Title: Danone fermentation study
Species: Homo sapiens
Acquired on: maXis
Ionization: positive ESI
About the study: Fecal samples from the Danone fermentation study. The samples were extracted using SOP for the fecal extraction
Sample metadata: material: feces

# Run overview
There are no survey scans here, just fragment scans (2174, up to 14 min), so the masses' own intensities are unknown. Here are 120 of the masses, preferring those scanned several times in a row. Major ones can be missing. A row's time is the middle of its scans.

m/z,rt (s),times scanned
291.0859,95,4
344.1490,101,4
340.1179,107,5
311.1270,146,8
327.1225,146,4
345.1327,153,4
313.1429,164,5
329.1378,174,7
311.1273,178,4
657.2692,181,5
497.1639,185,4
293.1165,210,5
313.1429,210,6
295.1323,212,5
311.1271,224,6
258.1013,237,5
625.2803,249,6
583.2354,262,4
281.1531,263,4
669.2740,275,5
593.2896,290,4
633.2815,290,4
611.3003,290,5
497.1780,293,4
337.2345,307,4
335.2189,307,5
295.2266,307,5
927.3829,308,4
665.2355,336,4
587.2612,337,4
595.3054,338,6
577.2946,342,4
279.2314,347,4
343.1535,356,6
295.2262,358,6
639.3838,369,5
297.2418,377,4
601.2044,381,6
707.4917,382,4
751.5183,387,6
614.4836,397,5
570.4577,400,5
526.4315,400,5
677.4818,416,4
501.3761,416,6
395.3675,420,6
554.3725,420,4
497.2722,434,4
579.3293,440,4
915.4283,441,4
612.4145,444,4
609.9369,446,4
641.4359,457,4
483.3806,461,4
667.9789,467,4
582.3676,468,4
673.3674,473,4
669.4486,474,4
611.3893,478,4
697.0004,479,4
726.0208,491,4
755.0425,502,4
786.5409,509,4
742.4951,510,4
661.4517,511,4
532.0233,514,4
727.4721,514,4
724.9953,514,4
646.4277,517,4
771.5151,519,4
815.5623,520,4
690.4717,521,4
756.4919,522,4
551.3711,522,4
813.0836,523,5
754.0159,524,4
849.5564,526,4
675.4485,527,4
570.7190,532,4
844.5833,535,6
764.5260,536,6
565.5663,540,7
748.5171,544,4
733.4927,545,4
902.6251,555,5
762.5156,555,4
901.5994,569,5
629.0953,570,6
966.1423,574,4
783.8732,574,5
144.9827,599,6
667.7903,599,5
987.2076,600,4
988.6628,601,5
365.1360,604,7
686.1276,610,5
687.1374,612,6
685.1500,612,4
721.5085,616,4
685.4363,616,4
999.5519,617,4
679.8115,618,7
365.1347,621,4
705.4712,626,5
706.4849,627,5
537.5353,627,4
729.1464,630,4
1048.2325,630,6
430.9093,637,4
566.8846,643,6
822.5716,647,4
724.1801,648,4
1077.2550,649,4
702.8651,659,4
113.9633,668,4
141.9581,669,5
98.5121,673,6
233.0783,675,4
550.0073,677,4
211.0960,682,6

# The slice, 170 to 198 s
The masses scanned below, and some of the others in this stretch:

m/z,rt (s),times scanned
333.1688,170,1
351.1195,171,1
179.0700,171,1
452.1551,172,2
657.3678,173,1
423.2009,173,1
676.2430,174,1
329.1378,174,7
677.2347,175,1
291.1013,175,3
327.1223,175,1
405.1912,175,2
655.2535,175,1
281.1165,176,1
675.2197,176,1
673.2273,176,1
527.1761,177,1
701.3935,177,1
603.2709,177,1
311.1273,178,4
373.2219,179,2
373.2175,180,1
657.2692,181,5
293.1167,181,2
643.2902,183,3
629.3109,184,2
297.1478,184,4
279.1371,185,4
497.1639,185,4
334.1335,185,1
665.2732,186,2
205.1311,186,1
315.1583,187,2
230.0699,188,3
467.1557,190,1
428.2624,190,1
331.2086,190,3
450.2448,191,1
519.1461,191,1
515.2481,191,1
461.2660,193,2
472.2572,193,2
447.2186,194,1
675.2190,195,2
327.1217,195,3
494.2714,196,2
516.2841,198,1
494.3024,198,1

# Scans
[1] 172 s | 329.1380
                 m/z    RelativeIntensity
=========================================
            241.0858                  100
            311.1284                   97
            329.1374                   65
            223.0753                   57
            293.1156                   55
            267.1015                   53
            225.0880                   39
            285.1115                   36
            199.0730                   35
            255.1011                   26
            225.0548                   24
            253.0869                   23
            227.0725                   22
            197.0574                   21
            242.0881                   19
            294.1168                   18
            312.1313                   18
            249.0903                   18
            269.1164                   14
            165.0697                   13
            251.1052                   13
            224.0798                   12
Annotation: Ion C19H21O5+, likely [M+H]+ of C19H20O5; structure open. Confidence 0.91.
Peaks:
165.0697 C13H9+ (loss of C6H12O5)
223.0753 C15H11O2+ (loss of C4H10O3)
225.0548 C14H9O3+ (loss of C5H12O2)
241.0858 C15H13O3+ (loss of C4H8O2)
249.0903 C17H13O2+
251.1052 C17H15O2+ (loss of C2H6O3)
253.0869 C16H13O3+ (loss of C3H8O2)
255.1011 C16H15O3+ (loss of C3H6O2)
267.1015 C17H15O3+ (loss of C2H6O2)
269.1164 C17H17O3+ (loss of C2H4O2)
285.1115 C17H17O4+ (loss of C2H4O)
293.1156 C19H17O3+ (loss of 2 H2O)
311.1284 C19H19O4+ (loss of H2O)
329.1374 C19H21O5+ (precursor)

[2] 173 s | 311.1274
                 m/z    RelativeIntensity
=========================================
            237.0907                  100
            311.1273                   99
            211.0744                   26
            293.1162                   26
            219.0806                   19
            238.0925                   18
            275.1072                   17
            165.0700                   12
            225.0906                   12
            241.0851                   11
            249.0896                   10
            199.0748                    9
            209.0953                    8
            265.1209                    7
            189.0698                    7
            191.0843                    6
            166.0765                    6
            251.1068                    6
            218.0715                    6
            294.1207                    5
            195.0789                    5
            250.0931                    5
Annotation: Appears at about the same time as scan 1, and the two masses fit one molecule, C19H20O5, as [M+H]+ there and [M+H-H2O]+ here. That would make the ion C19H19O4+.
Peaks:
165.0700 C13H9+ (loss of C6H10O4)
189.0698 C15H9+ (loss of C4H10O4)
191.0843 C15H11+ (loss of C4H8O4)
199.0748 C13H11O2+ (loss of C6H8O2)
209.0953 C15H13O+ (loss of C4H6O3)
211.0744 C14H11O2+ (loss of C5H8O2)
219.0806 C16H11O+ (loss of C3H8O3)
225.0906 C15H13O2+ (loss of C4H6O2)
237.0907 C16H13O2+ (loss of C3H6O2)
241.0851 C15H13O3+ (loss of C4H6O)
249.0896 C17H13O2+ (loss of C2H6O2)
251.1068 C17H15O2+ (loss of C2H4O2)
265.1209 C18H17O2+ (loss of CH2O2)
275.1072 C19H15O2+ (loss of 2 H2O)
293.1162 C19H17O3+ (loss of H2O)
311.1273 C19H19O4+ (precursor)

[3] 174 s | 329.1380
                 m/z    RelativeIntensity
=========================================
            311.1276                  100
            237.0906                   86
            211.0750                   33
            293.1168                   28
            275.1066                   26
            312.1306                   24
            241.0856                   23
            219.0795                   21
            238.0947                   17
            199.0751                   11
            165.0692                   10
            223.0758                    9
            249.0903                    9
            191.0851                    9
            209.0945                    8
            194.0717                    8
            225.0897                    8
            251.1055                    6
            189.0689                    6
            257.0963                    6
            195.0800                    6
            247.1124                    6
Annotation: Composition C19H21O5+; not identified further. Confidence 1.00.
Peaks:
165.0692 C13H9+ (loss of C6H12O5)
191.0851 C15H11+ (loss of C4H10O5)
195.0800 C14H11O+ (loss of C5H10O4)
199.0751 C13H11O2+ (loss of C6H10O3)
211.0750 C14H11O2+ (loss of C5H10O3)
219.0795 C16H11O+
223.0758 C15H11O2+ (loss of C4H10O3)
225.0897 C15H13O2+ (loss of C4H8O3)
237.0906 C16H13O2+ (loss of C3H8O3)
241.0856 C15H13O3+ (loss of C4H8O2)
247.1124 C18H15O+
249.0903 C17H13O2+
251.1055 C17H15O2+ (loss of C2H6O3)
257.0963 C19H13O+
275.1066 C19H15O2+ (loss of 3 H2O)
293.1168 C19H17O3+ (loss of 2 H2O)
311.1276 C19H19O4+ (loss of H2O)

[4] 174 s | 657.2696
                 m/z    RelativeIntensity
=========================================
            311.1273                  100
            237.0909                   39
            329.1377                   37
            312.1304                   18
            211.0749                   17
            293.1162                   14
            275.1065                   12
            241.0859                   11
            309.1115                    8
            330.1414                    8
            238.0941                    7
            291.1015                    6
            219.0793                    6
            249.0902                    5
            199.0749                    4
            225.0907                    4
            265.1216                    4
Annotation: Composition C38H41O10+; not identified further. Confidence 0.92.
Peaks:
199.0749 C13H11O2+
211.0749 C14H11O2+
219.0793 C16H11O+
225.0907 C15H13O2+
237.0909 C16H13O2+
241.0859 C15H13O3+
249.0902 C17H13O2+
265.1216 C18H17O2+
275.1065 C19H15O2+
291.1015 C19H15O3+
293.1162 C19H17O3+
309.1115 C19H17O4+
311.1273 C19H19O4+
329.1377 C19H21O5+

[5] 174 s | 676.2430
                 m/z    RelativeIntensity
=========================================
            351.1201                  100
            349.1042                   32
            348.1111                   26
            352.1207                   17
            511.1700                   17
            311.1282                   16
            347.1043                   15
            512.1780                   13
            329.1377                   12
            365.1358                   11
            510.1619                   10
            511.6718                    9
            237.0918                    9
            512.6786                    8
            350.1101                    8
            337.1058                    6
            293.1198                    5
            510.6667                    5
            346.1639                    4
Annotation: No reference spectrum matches. Candidate ion formulas, none certain: C33H42NO12S+, score 0.20.

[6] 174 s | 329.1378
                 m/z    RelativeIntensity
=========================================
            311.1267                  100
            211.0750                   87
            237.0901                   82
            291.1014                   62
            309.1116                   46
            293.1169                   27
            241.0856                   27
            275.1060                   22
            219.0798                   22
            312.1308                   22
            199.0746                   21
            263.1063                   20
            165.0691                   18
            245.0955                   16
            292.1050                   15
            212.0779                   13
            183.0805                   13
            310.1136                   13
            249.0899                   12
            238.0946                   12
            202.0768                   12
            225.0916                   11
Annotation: Ion C19H21O5+, likely [M+H]+ of C19H20O5; structure open. Confidence 0.93.
Peaks:
165.0691 C13H9+ (loss of C6H12O5)
183.0805 C13H11O+ (loss of C6H10O4)
199.0746 C13H11O2+ (loss of C6H10O3)
202.0768 C16H10+•
211.0750 C14H11O2+ (loss of C5H10O3)
219.0798 C16H11O+
225.0916 C15H13O2+ (loss of C4H8O3)
237.0901 C16H13O2+ (loss of C3H8O3)
241.0856 C15H13O3+ (loss of C4H8O2)
245.0955 C18H13O+
249.0899 C17H13O2+
263.1063 C18H15O2+
275.1060 C19H15O2+ (loss of 3 H2O)
293.1169 C19H17O3+ (loss of 2 H2O)
311.1267 C19H19O4+ (loss of H2O)

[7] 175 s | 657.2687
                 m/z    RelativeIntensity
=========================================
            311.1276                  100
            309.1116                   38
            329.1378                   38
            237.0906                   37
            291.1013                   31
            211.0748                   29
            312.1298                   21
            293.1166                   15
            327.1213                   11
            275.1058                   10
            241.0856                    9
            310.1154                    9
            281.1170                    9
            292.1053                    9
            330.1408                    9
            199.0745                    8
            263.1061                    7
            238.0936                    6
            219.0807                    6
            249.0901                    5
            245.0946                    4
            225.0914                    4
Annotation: Composition C38H41O10+; not identified further. Confidence 0.92.
Peaks:
199.0745 C13H11O2+
211.0748 C14H11O2+
219.0807 C16H11O+
225.0914 C15H13O2+
237.0906 C16H13O2+
241.0856 C15H13O3+
245.0946 C18H13O+
249.0901 C17H13O2+
263.1061 C18H15O2+
275.1058 C19H15O2+
281.1170 C18H17O3+
291.1013 C19H15O3+
293.1166 C19H17O3+
309.1116 C19H17O4+
311.1276 C19H19O4+
327.1213 C19H19O5+
329.1378 C19H21O5+

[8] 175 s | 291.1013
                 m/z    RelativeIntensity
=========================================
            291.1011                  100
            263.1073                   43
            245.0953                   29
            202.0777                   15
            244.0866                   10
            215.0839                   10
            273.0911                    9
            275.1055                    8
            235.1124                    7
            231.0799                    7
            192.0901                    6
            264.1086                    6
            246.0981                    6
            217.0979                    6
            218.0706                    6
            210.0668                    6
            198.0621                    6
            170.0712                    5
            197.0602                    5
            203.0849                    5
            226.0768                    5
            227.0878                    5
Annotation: Composition C19H15O3+; not identified further. Confidence 1.00.
Peaks:
197.0602 C13H9O2+ (loss of C6H6O)
202.0777 C16H10+•
203.0849 C16H11+ (loss of C3H4O3)
210.0668 C14H10O2+•
226.0768 C18H10+•
231.0799 C17H11O+ (loss of C2H4O2)
235.1124 C17H15O+ (loss of C2O2)
244.0866 C18H12O+•
245.0953 C18H13O+ (loss of CH2O2)
263.1073 C18H15O2+ (loss of CO)
273.0911 C19H13O2+ (loss of H2O)
291.1011 C19H15O3+ (precursor)

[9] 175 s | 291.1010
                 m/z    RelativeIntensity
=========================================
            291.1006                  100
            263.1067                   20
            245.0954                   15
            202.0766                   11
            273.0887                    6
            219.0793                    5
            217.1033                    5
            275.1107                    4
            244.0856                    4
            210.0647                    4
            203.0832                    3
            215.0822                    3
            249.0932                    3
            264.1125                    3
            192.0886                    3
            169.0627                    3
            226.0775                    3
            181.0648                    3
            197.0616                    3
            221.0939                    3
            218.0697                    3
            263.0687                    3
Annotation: Composition C19H15O3+; not identified further. A better scan would help confirm this. Confidence 0.92.
Peaks:
181.0648 C13H9O+ (loss of C6H6O2)
202.0766 C16H10+•
219.0793 C16H11O+ (loss of C3H4O2)
226.0775 C18H10+•
245.0954 C18H13O+ (loss of CH2O2)
263.0687 C17H11O3+ (loss of C2H4)
263.1067 C18H15O2+ (loss of CO)
291.1006 C19H15O3+ (precursor)

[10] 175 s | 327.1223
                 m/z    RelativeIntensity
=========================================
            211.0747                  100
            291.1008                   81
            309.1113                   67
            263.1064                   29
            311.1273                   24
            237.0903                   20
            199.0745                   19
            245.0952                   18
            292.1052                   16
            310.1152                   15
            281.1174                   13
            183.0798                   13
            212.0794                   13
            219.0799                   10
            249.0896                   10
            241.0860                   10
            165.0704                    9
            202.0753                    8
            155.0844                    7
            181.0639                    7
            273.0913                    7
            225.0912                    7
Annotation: Composition C19H19O5+; not identified further. Confidence 1.00.
Peaks:
155.0844 C12H11+ (loss of C7H8O5)
165.0704 C13H9+ (loss of C6H10O5)
181.0639 C13H9O+ (loss of C6H10O4)
183.0798 C13H11O+ (loss of C6H8O4)
199.0745 C13H11O2+ (loss of C6H8O3)
211.0747 C14H11O2+ (loss of C5H8O3)
219.0799 C16H11O+ (loss of C3H8O4)
225.0912 C15H13O2+ (loss of C4H6O3)
237.0903 C16H13O2+ (loss of C3H6O3)
241.0860 C15H13O3+ (loss of C4H6O2)
245.0952 C18H13O+
249.0896 C17H13O2+ (loss of C2H6O3)
263.1064 C18H15O2+ (loss of CH2O2 + H2O)
273.0913 C19H13O2+ (loss of 3 H2O)
281.1174 C18H17O3+ (loss of CH2O2)
291.1008 C19H15O3+ (loss of 2 H2O)
309.1113 C19H17O4+ (loss of H2O)

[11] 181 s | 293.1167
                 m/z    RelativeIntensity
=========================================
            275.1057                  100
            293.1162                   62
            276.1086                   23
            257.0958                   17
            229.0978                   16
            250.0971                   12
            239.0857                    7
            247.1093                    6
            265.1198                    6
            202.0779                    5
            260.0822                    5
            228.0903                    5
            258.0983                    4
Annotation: Composition C19H17O3+; not identified further. Confidence 1.00.
Peaks:
239.0857 C19H11+ (loss of 3 H2O)
250.0971 C17H14O2+•
257.0958 C19H13O+ (loss of 2 H2O)
275.1057 C19H15O2+ (loss of H2O)
293.1162 C19H17O3+ (precursor)

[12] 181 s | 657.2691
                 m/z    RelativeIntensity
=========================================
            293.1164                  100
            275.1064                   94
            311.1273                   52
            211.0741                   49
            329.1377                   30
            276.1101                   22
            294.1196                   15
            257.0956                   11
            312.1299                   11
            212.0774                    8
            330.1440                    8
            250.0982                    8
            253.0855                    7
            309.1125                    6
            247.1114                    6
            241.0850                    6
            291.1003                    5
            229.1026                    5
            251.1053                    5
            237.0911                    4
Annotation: Composition C38H41O10+; not identified further. This ion alone may not settle the call. Confidence 0.94.
Peaks:
211.0741 C14H11O2+
237.0911 C16H13O2+
241.0850 C15H13O3+
247.1114 C18H15O+
251.1053 C17H15O2+
253.0855 C16H13O3+
257.0956 C19H13O+
275.1064 C19H15O2+
291.1003 C19H15O3+
293.1164 C19H17O3+
309.1125 C19H17O4+
311.1273 C19H19O4+
329.1377 C19H21O5+

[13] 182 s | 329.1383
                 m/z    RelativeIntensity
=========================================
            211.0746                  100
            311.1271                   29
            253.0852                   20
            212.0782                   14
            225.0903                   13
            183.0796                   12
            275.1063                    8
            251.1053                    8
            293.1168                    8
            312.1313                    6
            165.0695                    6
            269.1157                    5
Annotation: Composition C19H21O5+; not identified further. Confidence 1.00.
Peaks:
165.0695 C13H9+ (loss of C6H12O5)
183.0796 C13H11O+ (loss of C6H10O4)
211.0746 C14H11O2+ (loss of C5H10O3)
225.0903 C15H13O2+ (loss of C4H8O3)
251.1053 C17H15O2+ (loss of C2H6O3)
253.0852 C16H13O3+ (loss of C3H8O2)
269.1157 C17H17O3+ (loss of C2H4O2)
275.1063 C19H15O2+ (loss of 3 H2O)
293.1168 C19H17O3+ (loss of 2 H2O)
311.1271 C19H19O4+ (loss of H2O)

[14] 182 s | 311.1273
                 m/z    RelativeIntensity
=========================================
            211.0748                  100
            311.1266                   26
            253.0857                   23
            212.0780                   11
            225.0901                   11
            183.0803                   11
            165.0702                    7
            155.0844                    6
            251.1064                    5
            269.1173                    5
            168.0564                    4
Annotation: Comes out with scan 1, and the two masses fit one molecule, C19H20O5, as [M+H]+ there and [M+H-H2O]+ here. The ion is then C19H19O4+.
Peaks:
155.0844 C12H11+ (loss of C7H8O4)
165.0702 C13H9+ (loss of C6H10O4)
183.0803 C13H11O+ (loss of C6H8O3)
211.0748 C14H11O2+ (loss of C5H8O2)
225.0901 C15H13O2+ (loss of C4H6O2)
251.1064 C17H15O2+ (loss of C2H4O2)
253.0857 C16H13O3+ (loss of C3H6O)
269.1173 C17H17O3+ (loss of C2H2O)
311.1266 C19H19O4+ (precursor)

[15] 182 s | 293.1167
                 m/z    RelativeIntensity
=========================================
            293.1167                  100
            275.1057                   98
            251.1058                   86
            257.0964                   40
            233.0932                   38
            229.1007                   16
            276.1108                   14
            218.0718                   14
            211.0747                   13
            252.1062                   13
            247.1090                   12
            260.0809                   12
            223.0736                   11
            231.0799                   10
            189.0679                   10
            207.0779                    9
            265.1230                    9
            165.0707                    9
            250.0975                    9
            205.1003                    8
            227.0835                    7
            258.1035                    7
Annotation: Composition C19H17O3+; not identified further. Confidence 1.00.
Ranked candidates for C19H16O3 [M+H]+:
O=C1C=CC=Cc2ccc(O)c(c2)-c2cc(ccc2O)CC1 (in silico) 13%
O=C1C=CC=CCc2ccc(O)c(c2)-c2cc(ccc2O)C1 (in silico) 4%
other 83%
Peaks:
205.1003 C16H13+ (loss of C3H4O3)
211.0747 C14H11O2+ (loss of C5H6O)
218.0718 C16H10O+•
229.1007 C18H13+ (loss of CH2O2 + H2O)
231.0799 C17H11O+ (loss of C2H6O2)
251.1058 C17H15O2+ (loss of C2H2O)
257.0964 C19H13O+ (loss of 2 H2O)
265.1230 C18H17O2+ (loss of CO)
275.1057 C19H15O2+ (loss of H2O)
293.1167 C19H17O3+ (precursor)

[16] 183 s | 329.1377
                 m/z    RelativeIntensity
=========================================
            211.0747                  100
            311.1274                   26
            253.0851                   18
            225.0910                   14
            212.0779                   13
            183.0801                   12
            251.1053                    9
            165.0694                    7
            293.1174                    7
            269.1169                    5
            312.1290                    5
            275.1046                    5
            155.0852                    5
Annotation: Composition C19H21O5+; not identified further. Confidence 1.00.
Peaks:
155.0852 C12H11+ (loss of C7H10O5)
165.0694 C13H9+ (loss of C6H12O5)
183.0801 C13H11O+ (loss of C6H10O4)
211.0747 C14H11O2+ (loss of C5H10O3)
225.0910 C15H13O2+ (loss of C4H8O3)
251.1053 C17H15O2+ (loss of C2H6O3)
253.0851 C16H13O3+ (loss of C3H8O2)
269.1169 C17H17O3+ (loss of C2H4O2)
293.1174 C19H17O3+ (loss of 2 H2O)
311.1274 C19H19O4+ (loss of H2O)

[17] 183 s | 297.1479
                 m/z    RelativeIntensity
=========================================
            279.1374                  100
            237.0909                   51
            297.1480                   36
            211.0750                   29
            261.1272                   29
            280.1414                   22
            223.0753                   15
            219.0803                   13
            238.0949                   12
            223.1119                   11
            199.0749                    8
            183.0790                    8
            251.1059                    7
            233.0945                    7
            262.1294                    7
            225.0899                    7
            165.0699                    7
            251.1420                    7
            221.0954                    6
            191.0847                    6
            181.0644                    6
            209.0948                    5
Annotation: Composition C19H21O3+; not identified further. Confidence 1.00.
Peaks:
165.0699 C13H9+ (loss of C6H12O3)
181.0644 C13H9O+ (loss of C6H12O2)
191.0847 C15H11+ (loss of C4H10O3)
199.0749 C13H11O2+ (loss of C6H10O)
209.0948 C15H13O+ (loss of C4H8O2)
211.0750 C14H11O2+ (loss of C5H10O)
219.0803 C16H11O+
221.0954 C16H13O+ (loss of C3H8O2)
223.0753 C15H11O2+ (loss of C4H10O)
223.1119 C16H15O+ (loss of C3H6O2)
225.0899 C15H13O2+ (loss of C4H8O)
233.0945 C17H13O+
237.0909 C16H13O2+ (loss of C3H8O)
251.1059 C17H15O2+ (loss of C2H6O)
251.1420 C18H19O+ (loss of CH2O2)
261.1272 C19H17O+ (loss of 2 H2O)
279.1374 C19H19O2+ (loss of H2O)
297.1480 C19H21O3+ (precursor)

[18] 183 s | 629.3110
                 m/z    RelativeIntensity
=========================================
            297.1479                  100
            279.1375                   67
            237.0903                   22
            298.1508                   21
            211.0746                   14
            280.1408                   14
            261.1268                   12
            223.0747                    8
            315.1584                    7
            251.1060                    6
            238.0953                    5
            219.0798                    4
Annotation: Composition C38H45O8+; not identified further. Confidence 0.99.
Peaks:
211.0746 C14H11O2+
219.0798 C16H11O+
223.0747 C15H11O2+
237.0903 C16H13O2+
251.1060 C17H15O2+
261.1268 C19H17O+
279.1375 C19H19O2+
297.1479 C19H21O3+
315.1584 C19H23O4+

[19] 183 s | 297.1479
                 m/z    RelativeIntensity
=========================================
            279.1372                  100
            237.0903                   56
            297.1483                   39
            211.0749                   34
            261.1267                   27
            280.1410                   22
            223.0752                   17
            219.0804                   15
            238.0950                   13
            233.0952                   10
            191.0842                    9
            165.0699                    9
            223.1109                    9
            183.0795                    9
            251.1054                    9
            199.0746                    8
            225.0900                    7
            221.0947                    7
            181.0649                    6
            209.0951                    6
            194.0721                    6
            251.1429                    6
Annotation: Composition C19H21O3+; not identified further. Confidence 1.00.
Peaks:
165.0699 C13H9+ (loss of C6H12O3)
181.0649 C13H9O+ (loss of C6H12O2)
183.0795 C13H11O+ (loss of C6H10O2)
191.0842 C15H11+ (loss of C4H10O3)
199.0746 C13H11O2+ (loss of C6H10O)
209.0951 C15H13O+ (loss of C4H8O2)
211.0749 C14H11O2+ (loss of C5H10O)
219.0804 C16H11O+
221.0947 C16H13O+ (loss of C3H8O2)
223.0752 C15H11O2+ (loss of C4H10O)
223.1109 C16H15O+ (loss of C3H6O2)
225.0900 C15H13O2+ (loss of C4H8O)
233.0952 C17H13O+
237.0903 C16H13O2+ (loss of C3H8O)
251.1054 C17H15O2+ (loss of C2H6O)
251.1429 C18H19O+ (loss of CH2O2)
261.1267 C19H17O+ (loss of 2 H2O)
279.1372 C19H19O2+ (loss of H2O)
297.1483 C19H21O3+ (precursor)

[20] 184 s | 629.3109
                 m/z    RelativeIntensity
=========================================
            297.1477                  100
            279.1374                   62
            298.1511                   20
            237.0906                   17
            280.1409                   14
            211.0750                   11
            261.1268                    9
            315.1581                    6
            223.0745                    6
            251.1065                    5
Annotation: Composition C38H45O8+; not identified further. Confidence 0.99.
Peaks:
211.0750 C14H11O2+
223.0745 C15H11O2+
237.0906 C16H13O2+
251.1065 C17H15O2+
261.1268 C19H17O+
279.1374 C19H19O2+
297.1477 C19H21O3+
315.1581 C19H23O4+

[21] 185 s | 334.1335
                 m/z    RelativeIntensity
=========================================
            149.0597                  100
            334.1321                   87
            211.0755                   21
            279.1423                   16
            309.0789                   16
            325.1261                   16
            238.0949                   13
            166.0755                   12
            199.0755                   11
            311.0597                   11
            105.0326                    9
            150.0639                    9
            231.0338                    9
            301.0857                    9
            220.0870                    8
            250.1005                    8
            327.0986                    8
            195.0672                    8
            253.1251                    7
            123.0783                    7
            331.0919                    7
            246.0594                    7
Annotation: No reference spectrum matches. Formula: undetermined.

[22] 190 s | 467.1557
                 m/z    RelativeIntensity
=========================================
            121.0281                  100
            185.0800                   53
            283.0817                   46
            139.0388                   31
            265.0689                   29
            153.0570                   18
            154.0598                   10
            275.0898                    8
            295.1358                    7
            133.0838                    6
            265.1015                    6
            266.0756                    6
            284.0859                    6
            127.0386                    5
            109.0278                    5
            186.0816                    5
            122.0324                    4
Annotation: Composition C22H27O11+; not identified further. Confidence 0.92.
Peaks:
109.0278 C6H5O2+
121.0281 C7H5O2+
127.0386 C6H7O3+
139.0388 C7H7O3+
185.0800 C9H13O4+
265.0689 C13H13O6+
275.0898 C15H15O5+ (loss of C7H12O6)
283.0817 C13H15O7+ (loss of C9H12O4)

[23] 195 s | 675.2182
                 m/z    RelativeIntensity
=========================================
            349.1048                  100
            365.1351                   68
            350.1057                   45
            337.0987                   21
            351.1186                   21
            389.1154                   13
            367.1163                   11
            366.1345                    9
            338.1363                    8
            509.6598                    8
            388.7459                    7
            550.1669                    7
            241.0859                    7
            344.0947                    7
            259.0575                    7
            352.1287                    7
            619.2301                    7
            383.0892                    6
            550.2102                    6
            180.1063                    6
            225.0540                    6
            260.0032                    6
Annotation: Composition C38H36NaO10+; not identified further. This ion alone may not settle the call. Confidence 0.96.
Peaks:
225.0540 C14H9O3+
241.0859 C15H13O3+
259.0575 C12H12NaO5+
351.1186 C19H20NaO5+
365.1351 C20H22NaO5+

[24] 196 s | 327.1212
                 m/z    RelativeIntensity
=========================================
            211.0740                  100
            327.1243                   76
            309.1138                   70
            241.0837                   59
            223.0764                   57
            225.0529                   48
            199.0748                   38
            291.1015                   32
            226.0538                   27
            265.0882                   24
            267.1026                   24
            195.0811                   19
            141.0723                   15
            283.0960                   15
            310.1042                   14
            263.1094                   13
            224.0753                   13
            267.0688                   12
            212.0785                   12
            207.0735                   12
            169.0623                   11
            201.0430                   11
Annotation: Composition C19H19O5+; not identified further. A better scan would help confirm this.

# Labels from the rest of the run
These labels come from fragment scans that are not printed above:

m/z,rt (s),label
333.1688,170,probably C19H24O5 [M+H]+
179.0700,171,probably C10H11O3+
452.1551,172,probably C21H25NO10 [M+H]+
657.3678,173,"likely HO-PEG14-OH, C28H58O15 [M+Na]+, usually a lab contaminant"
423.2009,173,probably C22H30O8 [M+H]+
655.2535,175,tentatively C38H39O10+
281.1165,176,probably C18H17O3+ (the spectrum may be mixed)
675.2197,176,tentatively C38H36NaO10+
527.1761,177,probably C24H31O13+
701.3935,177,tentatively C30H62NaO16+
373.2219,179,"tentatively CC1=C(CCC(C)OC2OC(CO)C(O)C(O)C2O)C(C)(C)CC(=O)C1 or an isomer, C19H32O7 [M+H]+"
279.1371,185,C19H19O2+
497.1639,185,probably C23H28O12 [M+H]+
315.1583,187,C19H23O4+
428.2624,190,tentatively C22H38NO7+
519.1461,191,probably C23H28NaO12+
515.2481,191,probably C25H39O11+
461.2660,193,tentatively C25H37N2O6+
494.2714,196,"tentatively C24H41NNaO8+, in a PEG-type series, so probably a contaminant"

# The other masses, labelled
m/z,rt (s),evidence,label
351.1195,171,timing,probably [M+Na]+ of the molecule that gives 329.1378 (C19H20O5)
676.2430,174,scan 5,not assigned
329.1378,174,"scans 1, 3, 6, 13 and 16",probably C19H20O5 [M+H]+
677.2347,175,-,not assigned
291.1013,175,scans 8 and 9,C19H15O3+
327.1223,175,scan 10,C19H19O5+
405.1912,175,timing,probably [M+H-H2O]+ of the molecule that gives 423.2009 (C22H30O8)
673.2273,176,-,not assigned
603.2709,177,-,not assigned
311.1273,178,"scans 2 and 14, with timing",probably [M+H-H2O]+ of the molecule that gives 329.1378 (C19H20O5)
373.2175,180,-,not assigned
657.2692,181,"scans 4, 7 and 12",C38H41O10+
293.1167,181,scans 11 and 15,C19H17O3+
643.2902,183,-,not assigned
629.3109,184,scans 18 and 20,C38H45O8+
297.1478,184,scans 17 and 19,C19H21O3+
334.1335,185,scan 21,not assigned
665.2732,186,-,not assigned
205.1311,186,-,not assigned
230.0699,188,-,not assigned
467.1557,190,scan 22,C22H27O11+
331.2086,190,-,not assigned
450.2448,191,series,"probably an ethoxylated polymer, one of a series 44.026 Da apart in neutral mass"
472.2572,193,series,"probably an ethoxylated polymer, one of a series 44.026 Da apart in neutral mass"
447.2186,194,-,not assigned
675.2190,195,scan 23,probably C38H36NaO10+
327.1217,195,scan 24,probably C19H19O5+
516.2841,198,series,"probably an ethoxylated polymer, one of a series 44.026 Da apart in neutral mass"
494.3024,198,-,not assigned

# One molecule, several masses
- At 173 s, 2 masses probably come from one molecule, C22H30O8: 423.2009 [M+H]+ and 405.1912 [M+H-H2O]+.
- At 174 s, 3 masses probably come from one molecule, C19H20O5: 329.1378 [M+H]+, 351.1195 [M+Na]+ and 311.1273 [M+H-H2O]+.